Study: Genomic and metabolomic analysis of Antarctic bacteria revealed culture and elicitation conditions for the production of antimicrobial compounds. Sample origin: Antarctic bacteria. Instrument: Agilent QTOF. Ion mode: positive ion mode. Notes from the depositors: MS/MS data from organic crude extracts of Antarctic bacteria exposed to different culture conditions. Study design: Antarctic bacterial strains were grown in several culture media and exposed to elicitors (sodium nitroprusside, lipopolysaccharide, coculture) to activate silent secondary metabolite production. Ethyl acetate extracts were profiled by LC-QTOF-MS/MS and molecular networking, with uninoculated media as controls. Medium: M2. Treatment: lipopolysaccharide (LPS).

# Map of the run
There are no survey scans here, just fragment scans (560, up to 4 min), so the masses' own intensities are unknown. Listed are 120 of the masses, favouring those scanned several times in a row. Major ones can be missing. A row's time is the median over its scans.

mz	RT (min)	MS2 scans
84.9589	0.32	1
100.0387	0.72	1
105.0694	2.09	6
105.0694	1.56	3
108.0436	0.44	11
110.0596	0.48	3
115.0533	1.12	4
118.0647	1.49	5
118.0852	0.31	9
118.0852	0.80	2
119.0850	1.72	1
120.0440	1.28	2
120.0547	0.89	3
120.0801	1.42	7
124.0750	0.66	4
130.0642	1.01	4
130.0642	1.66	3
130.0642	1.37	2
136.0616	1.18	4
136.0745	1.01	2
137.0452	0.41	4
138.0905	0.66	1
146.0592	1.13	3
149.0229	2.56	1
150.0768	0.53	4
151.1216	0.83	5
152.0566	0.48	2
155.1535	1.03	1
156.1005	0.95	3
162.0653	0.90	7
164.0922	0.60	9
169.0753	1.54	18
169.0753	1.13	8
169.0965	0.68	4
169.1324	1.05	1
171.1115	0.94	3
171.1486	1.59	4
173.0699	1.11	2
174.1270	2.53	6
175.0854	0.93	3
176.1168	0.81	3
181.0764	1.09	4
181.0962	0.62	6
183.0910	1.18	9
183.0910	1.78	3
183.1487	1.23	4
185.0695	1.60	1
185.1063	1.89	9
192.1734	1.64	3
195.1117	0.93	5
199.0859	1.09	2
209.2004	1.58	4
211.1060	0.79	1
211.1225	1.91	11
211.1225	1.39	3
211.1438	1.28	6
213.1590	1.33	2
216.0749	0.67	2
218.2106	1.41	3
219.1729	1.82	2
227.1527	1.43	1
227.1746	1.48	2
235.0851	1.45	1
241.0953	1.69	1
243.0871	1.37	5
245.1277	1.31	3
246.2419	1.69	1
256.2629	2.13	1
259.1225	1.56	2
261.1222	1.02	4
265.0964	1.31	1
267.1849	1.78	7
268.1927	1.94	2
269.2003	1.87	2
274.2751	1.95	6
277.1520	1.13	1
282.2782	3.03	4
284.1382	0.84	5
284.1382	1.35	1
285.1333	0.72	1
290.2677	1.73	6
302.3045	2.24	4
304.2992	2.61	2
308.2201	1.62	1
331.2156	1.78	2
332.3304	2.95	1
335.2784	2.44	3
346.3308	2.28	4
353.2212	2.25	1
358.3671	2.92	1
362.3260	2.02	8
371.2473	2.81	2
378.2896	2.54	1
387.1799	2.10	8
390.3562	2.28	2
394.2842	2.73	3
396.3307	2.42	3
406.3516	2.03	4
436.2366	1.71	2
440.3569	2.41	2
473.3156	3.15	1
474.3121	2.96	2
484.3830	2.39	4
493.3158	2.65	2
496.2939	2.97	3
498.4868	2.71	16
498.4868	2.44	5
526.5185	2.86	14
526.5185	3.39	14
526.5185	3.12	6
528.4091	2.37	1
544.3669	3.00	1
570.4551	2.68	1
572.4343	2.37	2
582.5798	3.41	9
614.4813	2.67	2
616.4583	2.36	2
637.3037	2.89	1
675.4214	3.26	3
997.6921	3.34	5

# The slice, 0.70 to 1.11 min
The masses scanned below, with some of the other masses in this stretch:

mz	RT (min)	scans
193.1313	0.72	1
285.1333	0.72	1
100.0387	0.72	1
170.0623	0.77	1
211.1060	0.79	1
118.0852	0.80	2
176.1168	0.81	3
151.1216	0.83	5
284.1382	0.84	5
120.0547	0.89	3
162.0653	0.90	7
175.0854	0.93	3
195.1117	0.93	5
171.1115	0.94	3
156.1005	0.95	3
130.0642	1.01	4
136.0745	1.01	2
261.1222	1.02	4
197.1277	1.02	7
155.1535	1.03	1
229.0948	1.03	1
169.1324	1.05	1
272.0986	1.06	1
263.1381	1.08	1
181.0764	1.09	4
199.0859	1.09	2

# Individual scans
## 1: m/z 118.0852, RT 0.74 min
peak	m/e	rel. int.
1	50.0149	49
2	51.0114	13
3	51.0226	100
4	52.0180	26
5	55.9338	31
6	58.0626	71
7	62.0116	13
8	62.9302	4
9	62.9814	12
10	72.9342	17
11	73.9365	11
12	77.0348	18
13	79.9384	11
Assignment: Ion formula C5H12NO2+; adduct and structure open. A better scan would help confirm this.

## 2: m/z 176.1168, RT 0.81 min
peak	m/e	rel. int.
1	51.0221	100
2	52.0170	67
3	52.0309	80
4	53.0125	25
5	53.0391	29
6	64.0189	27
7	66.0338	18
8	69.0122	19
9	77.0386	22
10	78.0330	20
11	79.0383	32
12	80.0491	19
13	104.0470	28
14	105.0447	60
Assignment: Ion C10H14N3+, likely [M+H]+ of C10H13N3; structure open. A better scan would help confirm this.
Fragment ions: 51.0221: C4H3+; 52.0170: C3H2N+; 53.0125: C2HN2+; 53.0391: C4H5+; 64.0189: C4H2N+; 66.0338: C4H4N+; 77.0386: C6H5+ (C4H9N3 lost); 78.0330: C5H4N+ (C5H10N2 lost); 80.0491: C5H6N+ (C5H8N2 lost); 105.0447: C6H5N2+ (C4H9N lost)

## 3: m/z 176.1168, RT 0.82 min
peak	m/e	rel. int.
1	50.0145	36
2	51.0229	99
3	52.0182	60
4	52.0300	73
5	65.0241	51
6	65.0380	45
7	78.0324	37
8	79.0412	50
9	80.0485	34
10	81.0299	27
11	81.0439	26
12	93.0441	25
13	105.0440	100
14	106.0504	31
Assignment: Ion C10H14N3+, likely [M+H]+ of C10H13N3; structure open. A better scan would help confirm this.
Fragment ions: 51.0229: C4H3+; 52.0182: C3H2N+; 65.0380: C5H5+; 78.0324: C5H4N+ (C5H10N2 lost); 80.0485: C5H6N+ (C5H8N2 lost); 81.0439: C4H5N2+ (C6H9N lost); 93.0441: C5H5N2+ (C5H9N lost); 105.0440: C6H5N2+ (C4H9N lost)

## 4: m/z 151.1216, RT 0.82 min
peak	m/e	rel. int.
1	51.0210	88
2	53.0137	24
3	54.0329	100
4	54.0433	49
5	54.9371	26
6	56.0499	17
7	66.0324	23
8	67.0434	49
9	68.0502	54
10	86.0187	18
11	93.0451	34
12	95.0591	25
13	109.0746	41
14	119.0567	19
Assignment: Ion formula probably C9H15N2+.
Fragment ions: 53.0137: C2HN2+ (C7H14 lost); 54.0329: C3H4N+ (C6H11N lost); 56.0499: C3H6N+ (C6H9N lost); 66.0324: C4H4N+ (C5H11N lost); 68.0502: C4H6N+ (C5H9N lost); 93.0451: C5H5N2+ (C4H10 lost); 95.0591: C5H7N2+ (C4H8 lost); 109.0746: C6H9N2+ (C3H6 lost)
Structure candidates for C9H14N2 [M+H]+, most likely first: 2-isobutyl-3-methylpyrazine, Cc1nccnc1CC(C)C 0.38; 4-methyl-2-prop-2-enyl-2,3-dihydropyridin-6-amine, C=CCC1CC(C)=CC(N)=N1 0.09; 1-N',1-N'-bis(prop-2-enyl)prop-2-yne-1,1-diamine, C#CC(N)N(CC=C)CC=C 0.03; something else 0.50

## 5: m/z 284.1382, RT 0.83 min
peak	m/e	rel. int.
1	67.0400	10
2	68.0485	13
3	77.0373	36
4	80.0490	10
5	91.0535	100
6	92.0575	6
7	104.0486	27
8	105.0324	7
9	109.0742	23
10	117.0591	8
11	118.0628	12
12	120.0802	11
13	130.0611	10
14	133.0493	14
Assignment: Ion C16H18N3O2+, likely [M+H]+ of C16H17N3O2; structure open.
Fragment ions: 68.0485: C4H6N+; 77.0373: C6H5+; 80.0490: C5H6N+; 91.0535: C7H7+; 104.0486: C7H6N+; 105.0324: C7H5O+; 109.0742: C6H9N2+; 120.0802: C8H10N+; 130.0611: C4H8N3O2+

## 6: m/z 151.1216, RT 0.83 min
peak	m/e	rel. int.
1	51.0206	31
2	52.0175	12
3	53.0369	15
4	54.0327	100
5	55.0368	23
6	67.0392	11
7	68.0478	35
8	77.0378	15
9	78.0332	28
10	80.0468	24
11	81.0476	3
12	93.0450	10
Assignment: Ion C9H15N2+, likely [M+H]+ of C9H14N2; structure open.
Fragment ions: 52.0175: C3H2N+ (C6H13N lost); 53.0369: C4H5+ (C5H10N2 lost); 54.0327: C3H4N+ (C6H11N lost); 68.0478: C4H6N+ (C5H9N lost); 77.0378: C6H5+ (C3H10N2 lost); 78.0332: C5H4N+ (C4H11N lost); 93.0450: C5H5N2+ (C4H10 lost)

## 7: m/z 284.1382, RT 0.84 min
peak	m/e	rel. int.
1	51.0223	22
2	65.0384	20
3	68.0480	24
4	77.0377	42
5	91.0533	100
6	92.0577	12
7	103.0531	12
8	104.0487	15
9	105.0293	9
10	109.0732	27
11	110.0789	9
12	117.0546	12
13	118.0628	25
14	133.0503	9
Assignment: Ion C16H18N3O2+, likely [M+H]+ of C16H17N3O2; structure open.
Fragment ions: 51.0223: C4H3+; 65.0384: C5H5+; 68.0480: C4H6N+; 77.0377: C6H5+; 91.0533: C7H7+; 103.0531: C8H7+; 104.0487: C7H6N+

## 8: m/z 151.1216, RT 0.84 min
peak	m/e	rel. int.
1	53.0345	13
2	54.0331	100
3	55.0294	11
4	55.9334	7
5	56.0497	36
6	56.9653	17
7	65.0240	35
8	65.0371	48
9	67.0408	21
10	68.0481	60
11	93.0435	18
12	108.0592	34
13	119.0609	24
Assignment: Ion C9H15N2+, likely [M+H]+ of C9H14N2; structure open.
Fragment ions: 54.0331: C3H4N+ (C6H11N lost); 55.0294: C2H3N2+ (C7H12 lost); 56.0497: C3H6N+ (C6H9N lost); 65.0371: C5H5+ (C4H10N2 lost); 68.0481: C4H6N+ (C5H9N lost); 93.0435: C5H5N2+ (C4H10 lost)
Structure candidates for C9H14N2 [M+H]+, most likely first: 2-(dimethylamino)-2,3-dimethylpenta-3,4-dienenitrile, C=C=C(C)C(C)(C#N)N(C)C 0.07; N#CCCCCN1C=CCC1 (in silico) 0.04; something else 0.89

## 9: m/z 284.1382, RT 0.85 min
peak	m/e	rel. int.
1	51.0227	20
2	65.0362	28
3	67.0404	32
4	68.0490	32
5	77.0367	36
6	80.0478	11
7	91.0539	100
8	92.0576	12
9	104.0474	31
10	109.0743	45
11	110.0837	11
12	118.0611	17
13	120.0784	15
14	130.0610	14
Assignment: Ion C16H18N3O2+, likely [M+H]+ of C16H17N3O2; structure open.
Fragment ions: 51.0227: C4H3+; 68.0490: C4H6N+; 77.0367: C6H5+; 80.0478: C5H6N+; 91.0539: C7H7+; 109.0743: C6H9N2+; 118.0611: C3H8N3O2+; 130.0610: C4H8N3O2+

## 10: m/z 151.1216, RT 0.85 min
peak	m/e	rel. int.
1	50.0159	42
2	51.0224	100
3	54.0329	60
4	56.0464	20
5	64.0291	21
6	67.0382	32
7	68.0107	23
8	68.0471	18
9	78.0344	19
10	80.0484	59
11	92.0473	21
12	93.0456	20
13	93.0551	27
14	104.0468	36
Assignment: Ion formula probably C9H15N2+.
Fragment ions: 51.0224: C4H3+; 54.0329: C3H4N+ (C6H11N lost); 78.0344: C5H4N+ (C4H11N lost); 80.0484: C5H6N+ (C4H9N lost); 93.0456: C5H5N2+ (C4H10 lost)

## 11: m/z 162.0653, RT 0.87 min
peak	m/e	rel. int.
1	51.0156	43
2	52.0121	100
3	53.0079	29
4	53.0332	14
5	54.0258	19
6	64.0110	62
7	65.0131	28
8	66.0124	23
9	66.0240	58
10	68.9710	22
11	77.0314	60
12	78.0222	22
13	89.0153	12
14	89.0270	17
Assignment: Ion formula probably C8H8N3O+. A better scan would help confirm this. Much of the strong signal is not assigned to this ion.

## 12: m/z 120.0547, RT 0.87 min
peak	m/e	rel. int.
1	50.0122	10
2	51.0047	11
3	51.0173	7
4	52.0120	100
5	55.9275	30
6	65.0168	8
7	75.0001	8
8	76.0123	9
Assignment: Ion formula probably C6H6N3+. A better scan would help confirm this. Much of the strong signal is not assigned to this ion.

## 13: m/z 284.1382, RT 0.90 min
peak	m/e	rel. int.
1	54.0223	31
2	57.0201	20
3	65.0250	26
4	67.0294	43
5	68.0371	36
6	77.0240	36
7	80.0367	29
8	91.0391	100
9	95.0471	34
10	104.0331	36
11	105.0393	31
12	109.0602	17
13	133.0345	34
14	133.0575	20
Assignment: Ion formula C16H18N3O2+; adduct and structure open. A better scan would help confirm this.

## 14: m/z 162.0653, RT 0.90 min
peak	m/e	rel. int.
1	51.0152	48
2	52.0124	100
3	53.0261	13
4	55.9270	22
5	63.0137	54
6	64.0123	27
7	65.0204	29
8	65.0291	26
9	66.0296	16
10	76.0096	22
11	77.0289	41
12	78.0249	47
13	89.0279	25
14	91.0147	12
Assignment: Ion formula probably C8H8N3O+. A better scan would help confirm this. Much of the strong signal is not assigned to this ion.

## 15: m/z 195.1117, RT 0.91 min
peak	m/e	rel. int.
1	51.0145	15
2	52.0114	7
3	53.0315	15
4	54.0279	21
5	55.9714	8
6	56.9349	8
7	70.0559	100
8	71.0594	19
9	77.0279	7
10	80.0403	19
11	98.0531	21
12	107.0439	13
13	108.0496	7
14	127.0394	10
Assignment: Ion formula probably C10H15N2O2+. A better scan would help confirm this. Much of the strong signal is not assigned to this ion.

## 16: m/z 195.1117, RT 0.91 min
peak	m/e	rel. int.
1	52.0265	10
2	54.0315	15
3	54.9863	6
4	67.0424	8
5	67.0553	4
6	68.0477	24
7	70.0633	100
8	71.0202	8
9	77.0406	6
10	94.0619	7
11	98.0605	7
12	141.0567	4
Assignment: [M+H]+ of C10H14N2O2; a weak lead is O=C1C2CCCN2C(=O)C2CCCN12 or something close to it.
Fragment ions: 67.0553: C5H7+; 68.0477: C4H6N+; 70.0633: C4H8N+; 98.0605: C5H8NO+ (C5H7NO lost)

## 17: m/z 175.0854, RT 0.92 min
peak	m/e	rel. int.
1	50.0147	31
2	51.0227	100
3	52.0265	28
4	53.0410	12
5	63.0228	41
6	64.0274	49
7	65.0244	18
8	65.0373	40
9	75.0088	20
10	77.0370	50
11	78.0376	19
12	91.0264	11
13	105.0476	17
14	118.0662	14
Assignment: Ion formula probably C10H11N2O+.
Fragment ions: 51.0227: C4H3+; 63.0228: C5H3+; 65.0373: C5H5+; 77.0370: C6H5+ (C4H6N2O lost); 118.0662: C8H8N+ (C2H3NO lost)

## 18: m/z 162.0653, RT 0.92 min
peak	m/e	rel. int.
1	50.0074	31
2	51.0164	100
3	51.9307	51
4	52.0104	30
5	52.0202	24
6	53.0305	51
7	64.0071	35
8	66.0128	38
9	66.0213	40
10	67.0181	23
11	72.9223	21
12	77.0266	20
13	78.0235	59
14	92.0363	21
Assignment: Ion formula C8H8N3O+; adduct and structure open. A better scan would help confirm this. Much of the strong signal is not assigned to this ion.

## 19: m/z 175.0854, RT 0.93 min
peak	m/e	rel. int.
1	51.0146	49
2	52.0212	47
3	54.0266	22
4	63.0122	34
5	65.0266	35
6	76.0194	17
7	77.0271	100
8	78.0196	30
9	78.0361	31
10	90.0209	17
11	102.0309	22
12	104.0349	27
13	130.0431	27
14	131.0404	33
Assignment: Ion formula probably C10H11N2O+. A better scan would help confirm this. Much of the strong signal is not assigned to this ion.

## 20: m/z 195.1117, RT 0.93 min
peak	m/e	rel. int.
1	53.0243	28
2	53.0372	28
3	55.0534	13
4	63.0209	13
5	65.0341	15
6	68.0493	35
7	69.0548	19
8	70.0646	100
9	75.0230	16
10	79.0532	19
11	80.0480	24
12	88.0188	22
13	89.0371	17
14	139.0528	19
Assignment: Ion formula probably C10H15N2O2+.
Fragment ions: 53.0372: C4H5+; 55.0534: C4H7+; 68.0493: C4H6N+; 70.0646: C4H8N+; 79.0532: C6H7+; 80.0480: C5H6N+; 89.0371: C7H5+

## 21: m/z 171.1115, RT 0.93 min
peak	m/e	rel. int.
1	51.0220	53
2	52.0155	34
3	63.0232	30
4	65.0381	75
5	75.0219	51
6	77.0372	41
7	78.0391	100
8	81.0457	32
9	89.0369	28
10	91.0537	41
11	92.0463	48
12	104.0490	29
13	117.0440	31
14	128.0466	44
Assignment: Ion formula probably C8H15N2O2+.
Fragment ions: 51.0220: C4H3+; 63.0232: C5H3+; 65.0381: C5H5+; 77.0372: C6H5+; 81.0457: C4H5N2+ (C4H10O2 lost); 89.0369: C7H5+; 91.0537: C7H7+; 104.0490: C7H6N+

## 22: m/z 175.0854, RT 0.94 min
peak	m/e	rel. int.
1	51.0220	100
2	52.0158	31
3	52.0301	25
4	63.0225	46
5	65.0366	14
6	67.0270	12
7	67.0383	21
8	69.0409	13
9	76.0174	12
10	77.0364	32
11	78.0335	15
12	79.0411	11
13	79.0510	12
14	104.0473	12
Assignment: Ion formula probably C10H11N2O+.
Fragment ions: 51.0220: C4H3+; 63.0225: C5H3+; 78.0335: C5H4N+ (C5H7NO lost)
Structure candidates for C10H10N2O [M+H]+, most likely first: edaravone, CC1=NN(c2ccccc2)C(=O)C1 0.11; 2,3-dimethyl-1-oxidoquinoxalin-1-ium, Cc1nc2ccccc2[n+]([O-])c1C 0.03; something else 0.86

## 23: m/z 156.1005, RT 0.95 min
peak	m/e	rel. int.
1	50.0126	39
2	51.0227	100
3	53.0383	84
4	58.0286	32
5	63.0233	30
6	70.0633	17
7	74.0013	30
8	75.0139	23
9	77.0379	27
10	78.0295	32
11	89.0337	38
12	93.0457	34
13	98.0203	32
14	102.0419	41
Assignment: Ion formula probably C8H14NO2+.

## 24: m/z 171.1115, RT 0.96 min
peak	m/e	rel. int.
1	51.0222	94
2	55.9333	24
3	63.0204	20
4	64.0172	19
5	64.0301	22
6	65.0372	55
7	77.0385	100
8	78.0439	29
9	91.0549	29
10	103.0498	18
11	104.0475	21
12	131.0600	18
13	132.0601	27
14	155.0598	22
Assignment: Ion C8H15N2O2+, likely [M+H]+ of C8H14N2O2; structure open.
Fragment ions: 51.0222: C4H3+; 64.0172: C4H2N+; 65.0372: C5H5+; 77.0385: C6H5+; 91.0549: C7H7+; 103.0498: C3H7N2O2+ (C5H8 lost); 104.0475: C7H6N+

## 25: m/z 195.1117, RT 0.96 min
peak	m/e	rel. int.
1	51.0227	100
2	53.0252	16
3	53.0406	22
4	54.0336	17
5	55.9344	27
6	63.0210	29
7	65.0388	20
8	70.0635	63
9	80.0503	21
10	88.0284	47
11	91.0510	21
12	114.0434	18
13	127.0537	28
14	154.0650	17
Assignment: Ion formula C10H15N2O2+; adduct and structure open. A better scan would help confirm this.
Fragment ions: 51.0227: C4H3+; 54.0336: C3H4N+; 65.0388: C5H5+; 70.0635: C4H8N+; 80.0503: C5H6N+; 91.0510: C2H7N2O2+
Structure candidates for C10H14N2O2 [M+H]+, most likely first: O=C1C2CCCN2C(=O)C2CCCN12 0.21; something else 0.79

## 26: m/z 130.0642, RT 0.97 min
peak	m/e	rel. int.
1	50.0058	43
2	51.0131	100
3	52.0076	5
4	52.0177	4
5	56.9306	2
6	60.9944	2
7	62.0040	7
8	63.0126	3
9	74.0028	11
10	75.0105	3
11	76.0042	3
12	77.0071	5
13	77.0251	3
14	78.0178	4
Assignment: Ion formula probably C9H8N+. Much of the strong signal is not assigned to this ion.

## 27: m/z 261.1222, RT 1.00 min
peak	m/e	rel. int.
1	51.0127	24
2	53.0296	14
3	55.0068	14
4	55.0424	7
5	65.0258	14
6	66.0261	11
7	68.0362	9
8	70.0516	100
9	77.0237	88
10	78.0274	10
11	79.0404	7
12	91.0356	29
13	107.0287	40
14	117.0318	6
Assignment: Likely cyclo(tyrosyl-prolyl), O=C1NC(Cc2ccc(O)cc2)C(=O)N2CCCC12 or a close isomer (C14H16N2O3, [M+H]+). Class: Carboxylic acids and derivatives. A better scan would help confirm this.
Fragment ions: 77.0237: C2H5O3+; 117.0318: C8H5O+

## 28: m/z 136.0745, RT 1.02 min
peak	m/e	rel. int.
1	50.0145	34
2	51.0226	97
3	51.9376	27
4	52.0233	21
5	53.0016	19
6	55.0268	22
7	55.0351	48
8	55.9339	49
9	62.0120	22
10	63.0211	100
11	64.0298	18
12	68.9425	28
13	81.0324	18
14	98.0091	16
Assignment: Ion formula probably C8H10NO+.
Fragment ions: 51.0226: C4H3+ (C4H7NO lost); 53.0016: C3HO+ (C5H9N lost); 63.0211: C5H3+ (C3H7NO lost); 81.0324: C5H5O+ (C3H5N lost)

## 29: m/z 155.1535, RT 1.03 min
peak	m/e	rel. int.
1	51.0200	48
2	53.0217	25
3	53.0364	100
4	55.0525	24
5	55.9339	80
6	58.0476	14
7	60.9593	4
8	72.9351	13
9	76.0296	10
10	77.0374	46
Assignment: Ion formula C9H19N2+; adduct and structure open. A better scan would help confirm this. Much of the strong signal is not assigned to this ion.

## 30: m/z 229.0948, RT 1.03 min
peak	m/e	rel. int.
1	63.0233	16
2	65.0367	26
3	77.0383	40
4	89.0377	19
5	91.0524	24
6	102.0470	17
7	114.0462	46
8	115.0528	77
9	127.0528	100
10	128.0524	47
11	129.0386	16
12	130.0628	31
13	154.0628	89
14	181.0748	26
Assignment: The ion at 115.0528 would be the monomer if this is a proton-bound dimer. Precursor loses C2H5NO2 to 154.0628. Small ions: 63.0233 C5H3+. Formula: undetermined. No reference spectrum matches.

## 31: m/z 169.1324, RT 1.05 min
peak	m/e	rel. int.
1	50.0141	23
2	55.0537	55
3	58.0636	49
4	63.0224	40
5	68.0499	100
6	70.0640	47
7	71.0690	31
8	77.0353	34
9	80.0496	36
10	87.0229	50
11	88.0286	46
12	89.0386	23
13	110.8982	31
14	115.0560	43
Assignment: Ion formula probably C9H17N2O+.
Fragment ions: 55.0537: C4H7+; 58.0636: C3H8N+; 63.0224: C5H3+; 68.0499: C4H6N+; 70.0640: C4H8N+ (C5H9NO lost); 80.0496: C5H6N+ (C4H11NO lost); 89.0386: C7H5+

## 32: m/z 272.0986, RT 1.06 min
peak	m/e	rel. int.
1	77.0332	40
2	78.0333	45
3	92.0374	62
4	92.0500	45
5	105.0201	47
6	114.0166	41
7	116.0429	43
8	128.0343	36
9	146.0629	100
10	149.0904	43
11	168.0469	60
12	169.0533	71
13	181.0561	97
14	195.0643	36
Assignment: Precursor loses C6H12O6 to 92.0374. Small ions: 149.0904 C5H13N2O3+, 114.0166 C4H4NO3+, 92.0500 C6H6N+. Formula: undetermined. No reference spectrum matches.

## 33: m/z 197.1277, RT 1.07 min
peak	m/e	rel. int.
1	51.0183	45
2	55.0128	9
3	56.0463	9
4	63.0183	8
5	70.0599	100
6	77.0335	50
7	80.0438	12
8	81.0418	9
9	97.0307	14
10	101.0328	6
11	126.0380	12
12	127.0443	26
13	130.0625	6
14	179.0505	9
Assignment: Ion formula probably C10H17N2O2+. A better scan would help confirm this. Much of the strong signal is not assigned to this ion.

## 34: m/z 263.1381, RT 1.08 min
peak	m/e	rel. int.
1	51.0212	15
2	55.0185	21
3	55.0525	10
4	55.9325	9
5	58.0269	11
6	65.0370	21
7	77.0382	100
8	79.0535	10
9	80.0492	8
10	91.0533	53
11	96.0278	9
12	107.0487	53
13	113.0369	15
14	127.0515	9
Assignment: Ion C14H19N2O3+, likely [M+H]+ of C14H18N2O3; structure open.
Fragment ions: 51.0212: C4H3+; 55.0185: C3H3O+; 55.0525: C4H7+; 65.0370: C5H5+; 77.0382: C6H5+; 79.0535: C6H7+; 80.0492: C5H6N+; 91.0533: C7H7+; 107.0487: C7H7O+; 113.0369: C9H5+

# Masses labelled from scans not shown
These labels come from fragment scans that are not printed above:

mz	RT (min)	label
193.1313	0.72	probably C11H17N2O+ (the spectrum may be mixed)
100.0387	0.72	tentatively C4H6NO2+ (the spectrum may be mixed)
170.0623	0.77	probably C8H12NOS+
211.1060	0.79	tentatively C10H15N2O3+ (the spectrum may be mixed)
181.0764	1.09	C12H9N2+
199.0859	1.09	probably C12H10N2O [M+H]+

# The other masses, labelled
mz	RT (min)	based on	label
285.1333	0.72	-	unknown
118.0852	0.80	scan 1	probably C5H12NO2+
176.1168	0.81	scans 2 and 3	probably C10H13N3 [M+H]+
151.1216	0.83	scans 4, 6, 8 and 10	probably C9H14N2 [M+H]+
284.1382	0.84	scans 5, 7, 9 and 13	probably C16H17N3O2 [M+H]+
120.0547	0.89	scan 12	tentatively C6H6N3+ (the spectrum may be mixed)
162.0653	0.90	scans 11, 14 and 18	tentatively C8H8N3O+ (the spectrum may be mixed)
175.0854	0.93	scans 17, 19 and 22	tentatively C10H11N2O+
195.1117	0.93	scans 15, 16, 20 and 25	tentatively O=C1C2CCCN2C(=O)C2CCCN12 or an isomer, C10H14N2O2 [M+H]+
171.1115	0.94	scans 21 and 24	probably C8H14N2O2 [M+H]+
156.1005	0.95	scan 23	tentatively C8H14NO2+
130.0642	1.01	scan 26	tentatively C9H8N+ (the spectrum may be mixed)
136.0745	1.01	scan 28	tentatively C8H10NO+
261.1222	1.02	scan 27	likely cyclo(tyrosyl-prolyl) or an isomer, C14H16N2O3 [M+H]+
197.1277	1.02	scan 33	tentatively C10H17N2O2+ (the spectrum may be mixed)
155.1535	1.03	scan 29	probably C9H19N2+ (the spectrum may be mixed)
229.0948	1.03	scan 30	unknown
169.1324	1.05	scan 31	tentatively C9H17N2O+
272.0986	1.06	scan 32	unknown
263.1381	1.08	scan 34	probably C14H18N2O3 [M+H]+